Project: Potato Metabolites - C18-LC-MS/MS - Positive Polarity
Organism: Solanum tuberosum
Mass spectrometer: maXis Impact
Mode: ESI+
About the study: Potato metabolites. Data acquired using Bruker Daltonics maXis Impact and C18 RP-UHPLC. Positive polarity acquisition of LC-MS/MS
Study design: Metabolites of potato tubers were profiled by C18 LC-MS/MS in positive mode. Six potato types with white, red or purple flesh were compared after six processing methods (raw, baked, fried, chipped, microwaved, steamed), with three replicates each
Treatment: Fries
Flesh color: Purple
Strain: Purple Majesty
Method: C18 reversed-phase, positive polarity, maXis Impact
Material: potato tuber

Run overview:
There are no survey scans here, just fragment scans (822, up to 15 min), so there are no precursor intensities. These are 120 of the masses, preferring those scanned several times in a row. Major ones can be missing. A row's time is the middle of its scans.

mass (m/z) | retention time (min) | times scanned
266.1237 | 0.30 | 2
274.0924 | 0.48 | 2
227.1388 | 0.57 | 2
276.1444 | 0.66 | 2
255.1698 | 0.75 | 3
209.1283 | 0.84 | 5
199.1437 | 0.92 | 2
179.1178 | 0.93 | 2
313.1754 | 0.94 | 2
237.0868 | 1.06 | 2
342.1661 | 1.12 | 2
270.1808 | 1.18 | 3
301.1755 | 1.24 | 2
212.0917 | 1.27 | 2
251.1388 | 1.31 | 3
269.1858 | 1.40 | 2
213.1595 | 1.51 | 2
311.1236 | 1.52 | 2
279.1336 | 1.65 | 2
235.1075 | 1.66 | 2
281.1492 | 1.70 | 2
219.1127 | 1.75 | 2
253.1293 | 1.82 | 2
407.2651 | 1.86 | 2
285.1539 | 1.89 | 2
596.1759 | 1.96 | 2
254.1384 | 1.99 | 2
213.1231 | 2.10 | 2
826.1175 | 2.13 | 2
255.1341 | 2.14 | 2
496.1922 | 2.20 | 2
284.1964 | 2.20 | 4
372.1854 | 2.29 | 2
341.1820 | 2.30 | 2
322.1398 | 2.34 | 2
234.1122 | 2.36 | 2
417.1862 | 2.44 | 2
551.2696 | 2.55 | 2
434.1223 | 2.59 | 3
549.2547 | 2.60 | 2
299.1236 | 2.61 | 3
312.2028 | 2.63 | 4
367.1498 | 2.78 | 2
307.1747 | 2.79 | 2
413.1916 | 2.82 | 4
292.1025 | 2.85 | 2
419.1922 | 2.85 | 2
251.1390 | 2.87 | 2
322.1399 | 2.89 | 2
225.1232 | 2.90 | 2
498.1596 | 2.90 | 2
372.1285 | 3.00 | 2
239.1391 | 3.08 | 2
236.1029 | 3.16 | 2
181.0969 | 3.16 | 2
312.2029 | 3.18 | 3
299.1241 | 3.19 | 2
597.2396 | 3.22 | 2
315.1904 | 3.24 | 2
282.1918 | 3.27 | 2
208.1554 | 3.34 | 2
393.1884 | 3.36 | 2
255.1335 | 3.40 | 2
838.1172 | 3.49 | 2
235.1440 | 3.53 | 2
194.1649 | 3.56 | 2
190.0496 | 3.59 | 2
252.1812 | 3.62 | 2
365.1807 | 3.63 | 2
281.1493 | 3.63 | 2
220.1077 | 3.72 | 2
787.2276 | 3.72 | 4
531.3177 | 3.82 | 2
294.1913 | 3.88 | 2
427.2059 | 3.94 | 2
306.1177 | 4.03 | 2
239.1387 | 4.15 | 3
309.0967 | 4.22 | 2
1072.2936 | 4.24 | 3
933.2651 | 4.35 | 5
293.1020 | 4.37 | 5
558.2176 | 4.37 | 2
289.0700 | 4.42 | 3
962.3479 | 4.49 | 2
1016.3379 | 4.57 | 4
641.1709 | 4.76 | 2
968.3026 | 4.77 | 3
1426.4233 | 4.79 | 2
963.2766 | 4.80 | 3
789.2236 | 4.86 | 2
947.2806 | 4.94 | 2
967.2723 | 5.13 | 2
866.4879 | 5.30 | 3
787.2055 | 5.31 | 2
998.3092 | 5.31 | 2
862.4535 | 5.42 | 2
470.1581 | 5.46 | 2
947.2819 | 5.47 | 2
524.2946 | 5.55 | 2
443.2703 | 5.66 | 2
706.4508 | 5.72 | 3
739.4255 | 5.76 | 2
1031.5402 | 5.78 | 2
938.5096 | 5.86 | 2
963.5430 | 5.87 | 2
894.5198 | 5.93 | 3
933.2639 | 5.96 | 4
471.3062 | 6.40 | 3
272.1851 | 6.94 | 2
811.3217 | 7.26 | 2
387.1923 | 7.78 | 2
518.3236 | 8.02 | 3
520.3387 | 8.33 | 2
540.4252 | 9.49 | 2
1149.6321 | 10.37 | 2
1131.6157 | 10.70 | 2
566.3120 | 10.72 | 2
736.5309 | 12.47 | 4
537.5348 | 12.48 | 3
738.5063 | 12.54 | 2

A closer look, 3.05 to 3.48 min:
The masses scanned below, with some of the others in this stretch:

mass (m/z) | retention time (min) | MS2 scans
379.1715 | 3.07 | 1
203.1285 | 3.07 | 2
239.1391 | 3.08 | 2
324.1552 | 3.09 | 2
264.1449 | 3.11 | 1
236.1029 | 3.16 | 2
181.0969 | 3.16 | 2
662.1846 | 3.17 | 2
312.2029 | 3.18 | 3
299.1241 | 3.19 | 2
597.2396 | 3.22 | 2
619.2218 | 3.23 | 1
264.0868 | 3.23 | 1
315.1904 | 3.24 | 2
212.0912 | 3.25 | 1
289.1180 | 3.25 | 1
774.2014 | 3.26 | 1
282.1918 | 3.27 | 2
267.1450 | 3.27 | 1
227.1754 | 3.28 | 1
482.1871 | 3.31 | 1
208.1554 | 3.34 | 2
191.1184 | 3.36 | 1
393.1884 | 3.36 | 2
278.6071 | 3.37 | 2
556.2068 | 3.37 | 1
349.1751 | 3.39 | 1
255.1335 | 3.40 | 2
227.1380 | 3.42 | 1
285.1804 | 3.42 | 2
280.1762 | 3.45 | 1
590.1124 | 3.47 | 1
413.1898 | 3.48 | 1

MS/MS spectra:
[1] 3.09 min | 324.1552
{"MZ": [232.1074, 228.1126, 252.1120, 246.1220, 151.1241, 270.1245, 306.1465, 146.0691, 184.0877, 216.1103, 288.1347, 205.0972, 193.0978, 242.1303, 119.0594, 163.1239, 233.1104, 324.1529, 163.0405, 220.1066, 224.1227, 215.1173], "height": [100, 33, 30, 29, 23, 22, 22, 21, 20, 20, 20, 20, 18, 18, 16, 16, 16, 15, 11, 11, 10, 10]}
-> C15H22N3O5+; most likely C15H21N3O5 as [M+H]+. No structure assigned.
Structure candidates for C15H21N3O5 [M+H]+, most likely first: O=C(O)CC(O)Cc1nc2ccc(N(CCO)CCO)cc2[nH]1 (in silico) 8%; O=C(O)CCC(O)c1nc2ccc(N(CCO)CCO)cc2[nH]1 (in silico) 4%; other 88%
Peaks: 119.0594 = C7H7N2+; 184.0877 = C13H12O+•; 193.0978 = C10H13N2O2+; 205.0972 = C11H13N2O2+; 215.1173 = C13H15N2O+; 220.1066 = C11H14N3O2+; 224.1227 = C7H18N3O5+; 228.1126 = C13H14N3O+; 232.1074 = C12H14N3O2+ loss of C3H8O3; 246.1220 = C13H16N3O2+ loss of C2H6O3; 252.1120 = C15H14N3O+; 270.1245 = C15H16N3O2+ loss of 3 H2O; 288.1347 = C15H18N3O3+ loss of 2 H2O; 324.1529 = precursor

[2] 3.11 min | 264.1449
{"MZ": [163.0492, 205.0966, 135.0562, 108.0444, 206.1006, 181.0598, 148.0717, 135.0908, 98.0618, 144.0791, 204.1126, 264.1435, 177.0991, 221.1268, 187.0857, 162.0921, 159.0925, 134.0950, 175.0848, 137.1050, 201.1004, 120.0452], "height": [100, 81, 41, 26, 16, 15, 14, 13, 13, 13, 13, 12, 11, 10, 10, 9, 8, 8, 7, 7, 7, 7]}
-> Ion formula probably C12H18N5O2+.
Peaks: 108.0444 = C6H6NO+; 134.0950 = C9H12N+; 135.0908 = C8H11N2+; 163.0492 = C8H7N2O2+; 181.0598 = C6H7N5O2+•; 187.0857 = C11H11N2O+ loss of CH7N3O; 204.1126 = C11H14N3O+ loss of CH4N2O; 205.0966 = C11H13N2O2+ loss of CH5N3; 264.1435 = precursor

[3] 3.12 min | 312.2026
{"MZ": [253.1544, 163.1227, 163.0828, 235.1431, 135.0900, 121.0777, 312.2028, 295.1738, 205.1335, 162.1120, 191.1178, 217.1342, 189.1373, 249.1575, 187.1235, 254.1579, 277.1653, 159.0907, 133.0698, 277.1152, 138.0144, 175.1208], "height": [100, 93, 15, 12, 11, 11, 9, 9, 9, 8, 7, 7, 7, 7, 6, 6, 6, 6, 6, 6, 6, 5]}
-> Ranked ion formulas (unconfirmed): C14H26N5O3+ 0.88. If right, neutral C14H25N5O3, [M+H]+. If C14H26N5O3+: fragment formulas: 295.1738 C14H23N4O3+, 277.1653 C14H21N4O2+, 253.1544 C13H21N2O3+, 235.1431 C13H19N2O2+, 217.1342 C13H17N2O+, 205.1335 C12H17N2O+, 191.1178 C11H15N2O+, 189.1373 C12H17N2+, 187.1235 C12H15N2+, 163.1227 C10H15N2+, 163.0828 C4H11N4O3+, 162.1120 C7H16NO3+, 159.0907 C10H11N2+.

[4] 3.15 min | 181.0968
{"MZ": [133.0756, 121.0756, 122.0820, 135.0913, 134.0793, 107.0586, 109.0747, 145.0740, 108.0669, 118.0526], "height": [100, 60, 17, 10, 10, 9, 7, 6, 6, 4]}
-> Ion formula C9H13N2O2+; adduct and structure open.
Peaks: 121.0756 = C7H9N2+ loss of C2H4O2; 133.0756 = C8H9N2+ loss of CH4O2; 135.0913 = C8H11N2+ loss of CH2O2

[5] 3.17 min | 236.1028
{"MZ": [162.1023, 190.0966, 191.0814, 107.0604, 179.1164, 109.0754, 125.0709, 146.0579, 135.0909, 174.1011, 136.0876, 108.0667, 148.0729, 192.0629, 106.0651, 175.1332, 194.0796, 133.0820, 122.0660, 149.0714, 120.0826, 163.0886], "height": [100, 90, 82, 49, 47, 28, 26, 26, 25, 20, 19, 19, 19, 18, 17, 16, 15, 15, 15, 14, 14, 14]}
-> Ion formula C11H14N3O3+; adduct and structure open.
Peaks: 106.0651 = C7H8N+; 107.0604 = C6H7N2+; 109.0754 = C6H9N2+; 125.0709 = C6H9N2O+; 135.0909 = C8H11N2+; 149.0714 = C8H9N2O+ loss of C3H5NO2; 162.1023 = C9H12N3+ loss of C2H2O3; 174.1011 = C10H12N3+ loss of CH2O3; 190.0966 = C10H12N3O+ loss of CH2O2; 191.0814 = C10H11N2O2+ loss of CH3NO; 194.0796 = C10H12NO3+ loss of CH2N2

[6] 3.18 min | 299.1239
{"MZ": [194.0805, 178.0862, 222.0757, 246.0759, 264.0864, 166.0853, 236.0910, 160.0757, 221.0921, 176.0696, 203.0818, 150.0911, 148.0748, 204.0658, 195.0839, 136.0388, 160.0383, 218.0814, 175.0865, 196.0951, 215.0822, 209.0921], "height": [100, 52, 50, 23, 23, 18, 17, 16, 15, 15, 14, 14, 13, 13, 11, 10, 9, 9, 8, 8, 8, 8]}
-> Ion formula probably C13H19N2O6+.
Peaks: 136.0388 = C7H6NO2+; 148.0748 = C9H10NO+; 150.0911 = C9H12NO+; 160.0383 = C9H6NO2+; 160.0757 = C10H10NO+; 166.0853 = C9H12NO2+; 175.0865 = C10H11N2O+; 176.0696 = C10H10NO2+; 178.0862 = C10H12NO2+; 194.0805 = C10H12NO3+; 196.0951 = C10H14NO3+; 203.0818 = C11H11N2O2+; 204.0658 = C11H10NO3+; 209.0921 = C10H13N2O3+ loss of C3H6O3; 215.0822 = C12H11N2O2+; 218.0814 = C12H12NO3+; 221.0921 = C11H13N2O3+ loss of C2H6O3; 222.0757 = C11H12NO4+ loss of C2H7NO2; 236.0910 = C12H14NO4+ loss of CH5NO2; 246.0759 = C13H12NO4+ loss of 2 H2O + NH3; 264.0864 = C13H14NO5+ loss of H2O + NH3

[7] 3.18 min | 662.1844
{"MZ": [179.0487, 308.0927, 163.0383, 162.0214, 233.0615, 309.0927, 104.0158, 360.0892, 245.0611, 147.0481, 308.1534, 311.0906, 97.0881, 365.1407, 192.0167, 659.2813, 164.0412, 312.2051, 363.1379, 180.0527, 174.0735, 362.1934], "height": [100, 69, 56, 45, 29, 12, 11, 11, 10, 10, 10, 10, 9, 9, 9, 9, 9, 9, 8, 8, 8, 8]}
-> C26H36N3O15S+; most likely C26H35N3O15S as [M+H]+. No structure assigned. Likely class: Carboxylic acids and derivatives. This scan alone may not settle the call.
Peaks: 104.0158 = C3H6NOS+; 162.0214 = C5H8NO3S+; 163.0383 = C9H7O3+; 308.1534 = C13H26NO5S+; 312.2051 = C19H26N3O+

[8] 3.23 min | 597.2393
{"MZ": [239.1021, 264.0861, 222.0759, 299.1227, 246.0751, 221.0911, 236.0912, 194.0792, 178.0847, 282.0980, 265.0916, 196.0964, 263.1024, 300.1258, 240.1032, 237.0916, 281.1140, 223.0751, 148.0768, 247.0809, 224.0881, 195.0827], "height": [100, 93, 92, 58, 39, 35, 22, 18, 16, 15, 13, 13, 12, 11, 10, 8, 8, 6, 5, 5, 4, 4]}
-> Ion formula probably C26H37N4O12+.
Peaks: 196.0964 = C10H14NO3+; 221.0911 = C11H13N2O3+; 222.0759 = C11H12NO4+; 223.0751 = C15H11O2+; 224.0881 = C6H14N3O6+; 236.0912 = C12H14NO4+; 239.1021 = C11H15N2O4+; 246.0751 = C13H12NO4+; 263.1024 = C13H15N2O4+; 264.0861 = C13H14NO5+; 281.1140 = C13H17N2O5+; 282.0980 = C13H16NO6+; 299.1227 = C13H19N2O6+

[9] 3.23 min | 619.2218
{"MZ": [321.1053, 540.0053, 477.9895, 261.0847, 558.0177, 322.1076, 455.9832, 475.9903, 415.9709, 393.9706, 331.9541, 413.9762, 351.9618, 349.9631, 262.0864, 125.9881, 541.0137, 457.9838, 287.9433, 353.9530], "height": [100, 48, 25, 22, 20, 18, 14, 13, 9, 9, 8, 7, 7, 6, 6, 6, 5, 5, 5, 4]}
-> Ion formula probably C26H36N4NaO12+. Another ion of the same compound would help confirm this.

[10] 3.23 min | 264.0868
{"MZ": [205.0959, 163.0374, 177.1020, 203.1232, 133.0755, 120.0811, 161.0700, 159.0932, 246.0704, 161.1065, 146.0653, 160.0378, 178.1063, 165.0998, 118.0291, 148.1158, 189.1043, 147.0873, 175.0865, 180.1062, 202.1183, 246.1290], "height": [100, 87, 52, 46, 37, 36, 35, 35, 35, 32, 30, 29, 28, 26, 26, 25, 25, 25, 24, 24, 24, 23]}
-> Neutral losses: C6H10O4 to 118.0291. Fragments with one fitting formula: 133.0755 C8H9N2+, 120.0811 C8H10N+. Commonly read as 120.0811 (phenylalanine immonium), though other structures fit.

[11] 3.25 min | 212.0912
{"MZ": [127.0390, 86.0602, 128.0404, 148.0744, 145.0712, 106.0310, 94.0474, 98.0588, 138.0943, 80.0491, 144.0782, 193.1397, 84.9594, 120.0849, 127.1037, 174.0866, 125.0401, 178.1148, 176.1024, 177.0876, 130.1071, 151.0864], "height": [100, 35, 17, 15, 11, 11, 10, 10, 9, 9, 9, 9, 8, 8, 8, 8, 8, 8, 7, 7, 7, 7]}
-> Ion formula probably C10H14NO4+.
Peaks: 80.0491 = C5H6N+; 86.0602 = C4H8NO+; 98.0588 = C5H8NO+; 127.0390 = C6H7O3+ loss of C4H7NO; 148.0744 = C9H10NO+ loss of CH2O2 + H2O

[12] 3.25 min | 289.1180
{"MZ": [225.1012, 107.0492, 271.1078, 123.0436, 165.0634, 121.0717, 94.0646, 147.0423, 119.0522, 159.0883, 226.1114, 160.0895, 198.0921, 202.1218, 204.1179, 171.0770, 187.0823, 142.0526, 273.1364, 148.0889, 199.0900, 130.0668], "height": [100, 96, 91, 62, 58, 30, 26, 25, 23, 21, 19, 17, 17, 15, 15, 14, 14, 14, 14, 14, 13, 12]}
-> C15H17N2O4+; most likely C15H16N2O4 as [M+H]+. No structure assigned.
Structure candidates for C15H16N2O4 [M+H]+, most likely first: Apaziquone, Cn1c(C=CCO)c(CO)c2c1C(=O)C=C(N1CC1)C2=O 16%; other 84%
Peaks: 94.0646 = C6H8N+; 107.0492 = C7H7O+; 123.0436 = C7H7O2+; 142.0526 = C9H6N2+•; 148.0889 = C10H12O+•; 171.0770 = C7H11N2O3+; 198.0921 = C13H12NO+ loss of C2H5NO3; 202.1218 = C13H16NO+ loss of C2HNO3; 225.1012 = C14H13N2O+ loss of CH2O2 + H2O; 271.1078 = C15H15N2O3+ loss of H2O

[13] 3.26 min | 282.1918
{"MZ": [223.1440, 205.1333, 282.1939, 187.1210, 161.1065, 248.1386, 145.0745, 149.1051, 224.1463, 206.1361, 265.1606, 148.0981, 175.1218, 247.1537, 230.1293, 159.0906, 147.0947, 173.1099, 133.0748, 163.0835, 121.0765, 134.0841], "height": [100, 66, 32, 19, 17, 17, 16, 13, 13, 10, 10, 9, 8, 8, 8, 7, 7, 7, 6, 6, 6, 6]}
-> Fragments with one fitting formula: 161.1065 C10H13N2+, 159.0906 C10H11N2+.

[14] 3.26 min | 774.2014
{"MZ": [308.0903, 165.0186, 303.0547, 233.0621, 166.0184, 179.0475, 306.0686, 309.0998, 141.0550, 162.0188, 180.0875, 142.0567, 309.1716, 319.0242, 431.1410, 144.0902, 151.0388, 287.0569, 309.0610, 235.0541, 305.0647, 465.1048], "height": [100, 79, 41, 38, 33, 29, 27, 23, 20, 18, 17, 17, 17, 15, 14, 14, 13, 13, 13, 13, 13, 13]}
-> C31H40N3O18S+; most likely C31H39N3O18S as [M+H]+. No structure assigned. Likely class: Carboxylic acids and derivatives. This scan alone may not settle the call.
Peaks: 141.0550 = C7H9O3+; 151.0388 = C8H7O3+; 165.0186 = C8H5O4+; 166.0184 = C7H6N2OS+•; 287.0569 = C12H15O6S+; 306.0686 = C17H12N3OS+; 309.1716 = C14H29O5S+

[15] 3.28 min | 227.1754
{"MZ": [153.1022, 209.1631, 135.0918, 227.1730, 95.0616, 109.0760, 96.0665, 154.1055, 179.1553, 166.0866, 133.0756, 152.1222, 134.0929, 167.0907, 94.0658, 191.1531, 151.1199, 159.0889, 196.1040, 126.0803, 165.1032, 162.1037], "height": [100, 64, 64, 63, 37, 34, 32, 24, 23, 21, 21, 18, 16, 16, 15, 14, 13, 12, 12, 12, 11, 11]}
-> Neutral losses: 2 H2O to 191.1531. Ranked ion formulas (unconfirmed): C12H23N2O2+ 0.78. If C12H23N2O2+: fragments: 209.1631 C12H21N2O+, 191.1531 C12H19N2+, 153.1022 C8H13N2O+, 109.0760 C6H9N2+, 94.0658 C6H8N+.

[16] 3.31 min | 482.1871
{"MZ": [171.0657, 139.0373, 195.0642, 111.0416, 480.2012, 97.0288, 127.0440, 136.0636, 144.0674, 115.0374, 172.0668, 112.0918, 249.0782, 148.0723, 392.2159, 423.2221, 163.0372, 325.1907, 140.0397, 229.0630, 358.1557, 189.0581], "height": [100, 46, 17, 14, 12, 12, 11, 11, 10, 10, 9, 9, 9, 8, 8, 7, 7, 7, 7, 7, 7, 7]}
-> Ranked ion formulas (unconfirmed): C24H33KN3O3S+ 0.57. If right, neutral C24H33N3O3S, [M+K]+. If C24H33KN3O3S+: peaks explained: 392.2159 C24H30N3S+, 249.0782 C14H14KN2+, 189.0581 C8H13O3S+, 148.0723 C4H10N3O3+, 97.0288 C5H5O2+.

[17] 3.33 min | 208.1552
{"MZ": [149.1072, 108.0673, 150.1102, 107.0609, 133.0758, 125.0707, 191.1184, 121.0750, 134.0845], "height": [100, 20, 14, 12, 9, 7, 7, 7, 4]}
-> C10H18N5+; most likely C10H17N5 as [M+H]+. No structure assigned.
Peaks: 107.0609 = C6H7N2+; 108.0673 = C6H8N2+•; 121.0750 = C7H9N2+ loss of C3H9N3; 133.0758 = C8H9N2+ loss of C2H9N3; 149.1072 = C9H13N2+ loss of CH5N3

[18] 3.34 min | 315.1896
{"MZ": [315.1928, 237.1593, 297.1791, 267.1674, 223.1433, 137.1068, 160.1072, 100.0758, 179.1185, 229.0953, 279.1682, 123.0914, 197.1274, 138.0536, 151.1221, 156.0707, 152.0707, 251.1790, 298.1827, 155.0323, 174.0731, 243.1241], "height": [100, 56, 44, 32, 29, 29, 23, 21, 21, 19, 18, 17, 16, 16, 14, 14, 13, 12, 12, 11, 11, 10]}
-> Neutral losses: H2O to 297.1791, 2 H2O to 279.1682. Fragments with one fitting formula: 152.0707 C8H10NO2+, 151.1221 C9H15N2+, 137.1068 C8H13N2+, 123.0914 C7H11N2+, 100.0758 C5H10NO+.

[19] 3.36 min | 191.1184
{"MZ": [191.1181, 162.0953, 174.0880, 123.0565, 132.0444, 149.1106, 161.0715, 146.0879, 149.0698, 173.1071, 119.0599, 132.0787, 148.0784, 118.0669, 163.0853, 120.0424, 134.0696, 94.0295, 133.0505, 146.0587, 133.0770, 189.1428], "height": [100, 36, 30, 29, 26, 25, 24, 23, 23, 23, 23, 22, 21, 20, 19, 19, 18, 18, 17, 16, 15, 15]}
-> Ion formula probably C11H15N2O+. Much of the strong signal is not assigned to this ion.

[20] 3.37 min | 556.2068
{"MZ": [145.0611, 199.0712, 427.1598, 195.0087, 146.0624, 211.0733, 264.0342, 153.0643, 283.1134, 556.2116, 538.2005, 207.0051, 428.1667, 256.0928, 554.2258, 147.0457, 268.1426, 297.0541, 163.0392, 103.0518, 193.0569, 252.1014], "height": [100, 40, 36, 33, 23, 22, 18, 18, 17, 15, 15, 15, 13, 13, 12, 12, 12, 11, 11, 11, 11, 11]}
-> Ion formula probably C31H30N3O7+.
Peaks: 145.0611 = C5H9N2O3+; 163.0392 = C9H7O3+; 199.0712 = C8H11N2O4+; 211.0733 = C12H9N3O+•; 252.1014 = C16H14NO2+; 256.0928 = C10H14N3O5+; 268.1426 = C16H18N3O+; 427.1598 = C23H25NO7+•; 428.1667 = C23H26NO7+; 556.2116 = precursor

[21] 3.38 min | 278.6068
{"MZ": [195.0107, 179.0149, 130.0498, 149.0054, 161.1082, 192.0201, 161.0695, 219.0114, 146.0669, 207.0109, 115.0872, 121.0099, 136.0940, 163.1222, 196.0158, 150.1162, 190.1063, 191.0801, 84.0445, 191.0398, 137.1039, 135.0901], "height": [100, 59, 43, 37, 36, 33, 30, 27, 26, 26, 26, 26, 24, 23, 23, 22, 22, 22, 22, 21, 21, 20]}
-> No annotation.

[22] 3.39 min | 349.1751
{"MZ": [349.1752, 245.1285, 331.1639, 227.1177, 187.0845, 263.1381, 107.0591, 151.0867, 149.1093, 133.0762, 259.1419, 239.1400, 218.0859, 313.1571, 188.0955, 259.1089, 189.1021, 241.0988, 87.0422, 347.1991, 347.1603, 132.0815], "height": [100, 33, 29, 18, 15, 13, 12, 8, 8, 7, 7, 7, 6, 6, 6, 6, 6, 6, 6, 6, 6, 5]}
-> Ion formula probably C18H25N2O5+.
Peaks: 107.0591 = C6H7N2+; 133.0762 = C8H9N2+; 151.0867 = C8H11N2O+; 189.1021 = C11H13N2O+; 227.1177 = C14H15N2O+; 239.1400 = C12H19N2O3+; 245.1285 = C14H17N2O2+; 259.1419 = C15H19N2O2+ loss of C3H6O3; 263.1381 = C14H19N2O3+ loss of C4H6O2; 331.1639 = C18H23N2O4+ loss of H2O; 349.1752 = precursor

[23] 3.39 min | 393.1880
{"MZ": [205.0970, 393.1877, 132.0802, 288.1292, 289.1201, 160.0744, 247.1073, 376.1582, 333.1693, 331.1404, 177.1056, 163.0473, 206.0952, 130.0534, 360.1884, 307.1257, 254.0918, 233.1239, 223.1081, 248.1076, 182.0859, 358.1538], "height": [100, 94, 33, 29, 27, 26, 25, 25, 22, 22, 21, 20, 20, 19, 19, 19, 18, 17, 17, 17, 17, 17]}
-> Fragments with one fitting formula: 132.0802 C9H10N+.

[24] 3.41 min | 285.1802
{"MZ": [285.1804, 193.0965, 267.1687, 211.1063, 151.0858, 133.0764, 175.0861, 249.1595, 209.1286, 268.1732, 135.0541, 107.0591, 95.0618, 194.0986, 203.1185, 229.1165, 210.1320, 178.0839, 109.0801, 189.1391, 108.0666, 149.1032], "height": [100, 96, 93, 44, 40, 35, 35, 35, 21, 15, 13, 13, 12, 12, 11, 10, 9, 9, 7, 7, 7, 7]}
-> Ion formula probably C14H25N2O4+.
Peaks: 107.0591 = C6H7N2+; 133.0764 = C8H9N2+; 135.0541 = C7H7N2O+; 151.0858 = C8H11N2O+; 189.1391 = C12H17N2+; 203.1185 = C12H15N2O+; 209.1286 = C11H17N2O2+ loss of C3H8O2; 211.1063 = C10H15N2O3+ loss of C4H10O; 229.1165 = C10H17N2O4+ loss of C4H8; 249.1595 = C14H21N2O2+ loss of 2 H2O; 267.1687 = C14H23N2O3+ loss of H2O; 285.1804 = precursor

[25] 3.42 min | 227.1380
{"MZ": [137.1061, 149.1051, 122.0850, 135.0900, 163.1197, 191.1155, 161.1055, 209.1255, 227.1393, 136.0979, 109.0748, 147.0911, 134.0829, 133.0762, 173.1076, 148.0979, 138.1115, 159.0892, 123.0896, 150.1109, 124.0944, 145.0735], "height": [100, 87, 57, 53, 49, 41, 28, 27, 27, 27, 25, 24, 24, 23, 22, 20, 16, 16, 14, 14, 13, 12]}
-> Neutral losses: 2 H2O to 191.1155.

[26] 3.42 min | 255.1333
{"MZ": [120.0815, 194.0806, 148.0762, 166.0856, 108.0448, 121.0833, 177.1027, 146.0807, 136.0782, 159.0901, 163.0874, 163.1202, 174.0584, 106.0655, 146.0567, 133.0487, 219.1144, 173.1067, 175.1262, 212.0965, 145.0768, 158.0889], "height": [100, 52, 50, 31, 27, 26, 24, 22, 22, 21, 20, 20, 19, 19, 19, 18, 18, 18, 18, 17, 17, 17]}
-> Ion formula probably C12H19N2O4+.
Peaks: 106.0655 = C7H8N+; 108.0448 = C6H6NO+; 120.0815 = C8H10N+; 133.0487 = C5H9O4+; 146.0807 = C6H12NO3+; 148.0762 = C9H10NO+; 166.0856 = C9H12NO2+ loss of C3H7NO2; 173.1067 = C11H13N2+; 177.1027 = C10H13N2O+ loss of C2H6O3; 194.0806 = C10H12NO3+ loss of C2H7NO

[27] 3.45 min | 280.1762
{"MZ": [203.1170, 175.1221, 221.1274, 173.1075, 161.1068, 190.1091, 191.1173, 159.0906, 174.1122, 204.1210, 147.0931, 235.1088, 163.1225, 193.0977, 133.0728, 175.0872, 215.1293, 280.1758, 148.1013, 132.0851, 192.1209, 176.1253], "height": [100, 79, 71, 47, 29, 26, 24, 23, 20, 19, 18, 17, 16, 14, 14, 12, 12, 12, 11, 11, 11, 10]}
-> Fragments with one fitting formula: 163.1225 C10H15N2+, 161.1068 C10H13N2+, 159.0906 C10H11N2+. Commonly read as 159.0906 (tryptophan immonium), though other structures fit. Ranked ion formulas (unconfirmed): C13H22N5O2+ 0.08.

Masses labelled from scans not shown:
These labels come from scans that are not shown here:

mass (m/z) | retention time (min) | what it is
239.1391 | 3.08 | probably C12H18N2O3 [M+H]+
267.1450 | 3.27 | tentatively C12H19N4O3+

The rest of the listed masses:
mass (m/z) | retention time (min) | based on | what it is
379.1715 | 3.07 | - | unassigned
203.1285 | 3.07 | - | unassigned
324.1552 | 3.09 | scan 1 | probably C15H21N3O5 [M+H]+
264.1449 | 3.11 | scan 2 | tentatively C12H18N5O2+
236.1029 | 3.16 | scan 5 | C11H14N3O3+
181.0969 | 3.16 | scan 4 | C9H13N2O2+
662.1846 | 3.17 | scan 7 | probably C26H35N3O15S [M+H]+
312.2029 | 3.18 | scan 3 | unassigned
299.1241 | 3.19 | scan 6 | tentatively C13H19N2O6+
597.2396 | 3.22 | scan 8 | tentatively C26H37N4O12+
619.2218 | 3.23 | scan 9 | tentatively C26H36N4NaO12+
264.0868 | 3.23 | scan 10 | unassigned
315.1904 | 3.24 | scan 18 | unassigned
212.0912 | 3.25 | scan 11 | tentatively C10H14NO4+
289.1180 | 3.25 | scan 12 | probably C15H16N2O4 [M+H]+
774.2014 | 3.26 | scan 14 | probably C31H39N3O18S [M+H]+
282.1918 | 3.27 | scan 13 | unassigned
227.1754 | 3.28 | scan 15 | unassigned
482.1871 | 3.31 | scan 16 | unassigned
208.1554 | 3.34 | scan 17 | probably C10H17N5 [M+H]+
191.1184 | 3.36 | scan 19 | tentatively C11H15N2O+ (the spectrum may be mixed)
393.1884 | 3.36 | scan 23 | unassigned
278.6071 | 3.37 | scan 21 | unassigned
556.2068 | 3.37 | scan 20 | tentatively C31H30N3O7+
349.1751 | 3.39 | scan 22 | tentatively C18H25N2O5+
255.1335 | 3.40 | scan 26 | tentatively C12H19N2O4+
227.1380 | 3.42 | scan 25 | unassigned
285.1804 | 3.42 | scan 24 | tentatively C14H25N2O4+
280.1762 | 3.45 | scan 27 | unassigned
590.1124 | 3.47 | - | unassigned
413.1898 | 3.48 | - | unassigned